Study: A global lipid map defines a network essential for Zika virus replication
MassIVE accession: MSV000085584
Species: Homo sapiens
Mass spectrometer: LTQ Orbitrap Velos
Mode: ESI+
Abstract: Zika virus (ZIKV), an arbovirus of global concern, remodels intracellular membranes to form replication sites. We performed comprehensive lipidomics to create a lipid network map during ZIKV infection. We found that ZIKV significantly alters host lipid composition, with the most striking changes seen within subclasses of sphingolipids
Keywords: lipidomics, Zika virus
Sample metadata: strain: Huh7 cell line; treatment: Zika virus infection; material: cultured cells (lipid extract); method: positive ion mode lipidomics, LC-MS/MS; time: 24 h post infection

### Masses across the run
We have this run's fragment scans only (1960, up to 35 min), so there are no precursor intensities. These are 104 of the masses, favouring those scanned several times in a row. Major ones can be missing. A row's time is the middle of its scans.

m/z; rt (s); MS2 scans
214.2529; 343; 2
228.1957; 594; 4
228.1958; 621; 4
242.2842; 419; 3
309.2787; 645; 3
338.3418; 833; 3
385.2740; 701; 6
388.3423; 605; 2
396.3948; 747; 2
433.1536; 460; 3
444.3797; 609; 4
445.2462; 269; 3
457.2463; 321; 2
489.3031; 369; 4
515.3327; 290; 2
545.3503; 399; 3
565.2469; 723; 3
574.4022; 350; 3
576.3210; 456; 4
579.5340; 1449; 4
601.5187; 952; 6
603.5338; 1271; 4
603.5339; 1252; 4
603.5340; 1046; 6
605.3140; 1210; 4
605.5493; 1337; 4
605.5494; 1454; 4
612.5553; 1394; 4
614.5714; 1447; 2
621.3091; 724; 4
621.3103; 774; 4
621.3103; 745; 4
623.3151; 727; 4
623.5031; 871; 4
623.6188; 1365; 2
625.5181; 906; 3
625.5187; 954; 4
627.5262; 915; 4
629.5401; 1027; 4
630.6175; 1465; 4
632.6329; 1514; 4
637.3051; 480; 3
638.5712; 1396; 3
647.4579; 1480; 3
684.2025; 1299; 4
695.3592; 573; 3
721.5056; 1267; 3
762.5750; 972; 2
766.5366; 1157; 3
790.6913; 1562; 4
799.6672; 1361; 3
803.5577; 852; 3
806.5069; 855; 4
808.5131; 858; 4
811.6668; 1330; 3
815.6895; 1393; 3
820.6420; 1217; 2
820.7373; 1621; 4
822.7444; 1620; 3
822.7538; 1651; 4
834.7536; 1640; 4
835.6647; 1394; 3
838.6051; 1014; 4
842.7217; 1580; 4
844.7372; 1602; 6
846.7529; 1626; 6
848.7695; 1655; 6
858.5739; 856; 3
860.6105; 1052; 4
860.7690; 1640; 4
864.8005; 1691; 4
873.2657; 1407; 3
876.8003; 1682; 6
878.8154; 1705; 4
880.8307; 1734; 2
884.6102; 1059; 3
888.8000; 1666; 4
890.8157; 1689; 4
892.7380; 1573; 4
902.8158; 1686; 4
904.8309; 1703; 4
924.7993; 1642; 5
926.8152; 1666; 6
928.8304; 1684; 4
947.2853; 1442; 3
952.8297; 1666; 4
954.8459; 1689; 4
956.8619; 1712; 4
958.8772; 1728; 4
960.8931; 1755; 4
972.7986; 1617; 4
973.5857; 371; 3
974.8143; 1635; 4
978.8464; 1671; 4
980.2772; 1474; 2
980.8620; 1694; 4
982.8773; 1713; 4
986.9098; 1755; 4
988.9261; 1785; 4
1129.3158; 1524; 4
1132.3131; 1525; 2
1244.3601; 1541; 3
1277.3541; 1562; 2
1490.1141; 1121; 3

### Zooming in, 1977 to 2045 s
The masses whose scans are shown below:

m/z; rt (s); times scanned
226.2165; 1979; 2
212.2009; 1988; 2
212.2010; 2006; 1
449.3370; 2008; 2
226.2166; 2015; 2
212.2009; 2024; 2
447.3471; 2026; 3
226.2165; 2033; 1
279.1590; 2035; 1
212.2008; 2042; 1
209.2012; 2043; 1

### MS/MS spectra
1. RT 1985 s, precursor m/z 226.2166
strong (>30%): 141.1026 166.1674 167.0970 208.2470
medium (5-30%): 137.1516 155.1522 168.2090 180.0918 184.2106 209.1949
Ion formula probably C14H28NO+. A better scan would help confirm this. Some main peaks are unassigned, so the spectrum may be mixed.

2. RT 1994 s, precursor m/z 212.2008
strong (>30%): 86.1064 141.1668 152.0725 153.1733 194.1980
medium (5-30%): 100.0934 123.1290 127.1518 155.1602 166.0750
Ion formula probably C13H26NO+. A better scan would help confirm this. Some main peaks are unassigned, so the spectrum may be mixed.

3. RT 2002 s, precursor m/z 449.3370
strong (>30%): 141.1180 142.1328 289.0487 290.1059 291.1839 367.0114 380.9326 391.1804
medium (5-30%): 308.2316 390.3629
Ion formula probably C26H45N2O4+. A better scan would help confirm this. Some main peaks are unassigned, so the spectrum may be mixed.

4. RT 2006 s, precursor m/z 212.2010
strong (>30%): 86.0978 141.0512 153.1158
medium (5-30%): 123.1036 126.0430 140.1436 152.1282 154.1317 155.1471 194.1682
Ion formula probably C13H26NO+.

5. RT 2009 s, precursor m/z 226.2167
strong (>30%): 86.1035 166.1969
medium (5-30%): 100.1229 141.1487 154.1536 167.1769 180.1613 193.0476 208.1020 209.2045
Neutral losses: C2H4O2 to 166.1969. Formula: undetermined. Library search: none.

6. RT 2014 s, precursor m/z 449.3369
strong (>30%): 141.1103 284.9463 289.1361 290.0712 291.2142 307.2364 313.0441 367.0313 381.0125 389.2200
Ion formula probably C26H45N2O4+. A better scan would help confirm this. Some main peaks are unassigned, so the spectrum may be mixed.

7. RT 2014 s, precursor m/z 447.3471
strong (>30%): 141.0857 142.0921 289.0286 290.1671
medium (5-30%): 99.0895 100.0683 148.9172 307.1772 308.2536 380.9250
Ion formula probably C28H47O4+. A better scan would help confirm this. Some main peaks are unassigned, so the spectrum may be mixed.

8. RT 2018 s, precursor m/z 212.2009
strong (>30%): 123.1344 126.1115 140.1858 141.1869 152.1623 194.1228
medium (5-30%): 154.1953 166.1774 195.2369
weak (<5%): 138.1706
Ion formula probably C13H26NO+. A better scan would help confirm this. Some main peaks are unassigned, so the spectrum may be mixed.

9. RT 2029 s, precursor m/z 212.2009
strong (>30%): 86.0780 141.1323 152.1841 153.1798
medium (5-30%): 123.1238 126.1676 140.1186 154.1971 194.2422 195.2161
Ion formula probably C13H26NO+. A better scan would help confirm this. Some main peaks are unassigned, so the spectrum may be mixed.

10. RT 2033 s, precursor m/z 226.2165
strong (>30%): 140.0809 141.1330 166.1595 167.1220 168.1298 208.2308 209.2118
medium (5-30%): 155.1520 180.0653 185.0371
Ion formula probably C14H28NO+. Some main peaks are unassigned, so the spectrum may be mixed.

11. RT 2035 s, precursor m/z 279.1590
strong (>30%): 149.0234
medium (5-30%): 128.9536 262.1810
C16H23O4+; most likely C16H22O4 as [M+H]+. No structure assigned. Confidence 0.98. Likely class: Benzene and substituted derivatives.
Peak formulas, by exact mass:
149.0234 = C8H5O3+

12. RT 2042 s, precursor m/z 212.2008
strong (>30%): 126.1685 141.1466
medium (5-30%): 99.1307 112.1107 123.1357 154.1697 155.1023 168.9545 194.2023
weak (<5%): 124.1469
Ion formula probably C13H26NO+. Some main peaks are unassigned, so the spectrum may be mixed.

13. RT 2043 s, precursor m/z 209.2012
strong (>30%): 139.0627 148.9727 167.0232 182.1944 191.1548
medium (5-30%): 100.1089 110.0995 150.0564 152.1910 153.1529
Ion formula probably C13H25N2+. The call may need more than this one scan. Some main peaks are unassigned, so the spectrum may be mixed.

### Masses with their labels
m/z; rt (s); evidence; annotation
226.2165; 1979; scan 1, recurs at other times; tentatively C14H28NO+ (the spectrum may be mixed) (perhaps background, or a peak's tail)
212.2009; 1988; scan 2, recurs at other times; tentatively C13H26NO+ (the spectrum may be mixed) (perhaps background, or a peak's tail)
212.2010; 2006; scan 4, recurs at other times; tentatively C13H26NO+ (perhaps background, or a peak's tail)
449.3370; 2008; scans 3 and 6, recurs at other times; tentatively C26H45N2O4+ (the spectrum may be mixed) (perhaps background, or a peak's tail)
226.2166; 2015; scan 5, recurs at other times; unknown (perhaps background, or a peak's tail)
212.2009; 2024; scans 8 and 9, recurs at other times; tentatively C13H26NO+ (the spectrum may be mixed) (perhaps background, or a peak's tail)
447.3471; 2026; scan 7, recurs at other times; tentatively C28H47O4+ (the spectrum may be mixed) (perhaps background, or a peak's tail)
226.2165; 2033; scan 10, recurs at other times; tentatively C14H28NO+ (the spectrum may be mixed) (perhaps background, or a peak's tail)
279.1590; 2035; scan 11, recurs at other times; probably C16H22O4 [M+H]+ (perhaps background, or a peak's tail)
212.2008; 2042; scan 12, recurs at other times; tentatively C13H26NO+ (the spectrum may be mixed) (perhaps background, or a peak's tail)
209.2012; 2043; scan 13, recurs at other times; tentatively C13H25N2+ (the spectrum may be mixed) (perhaps background, or a peak's tail)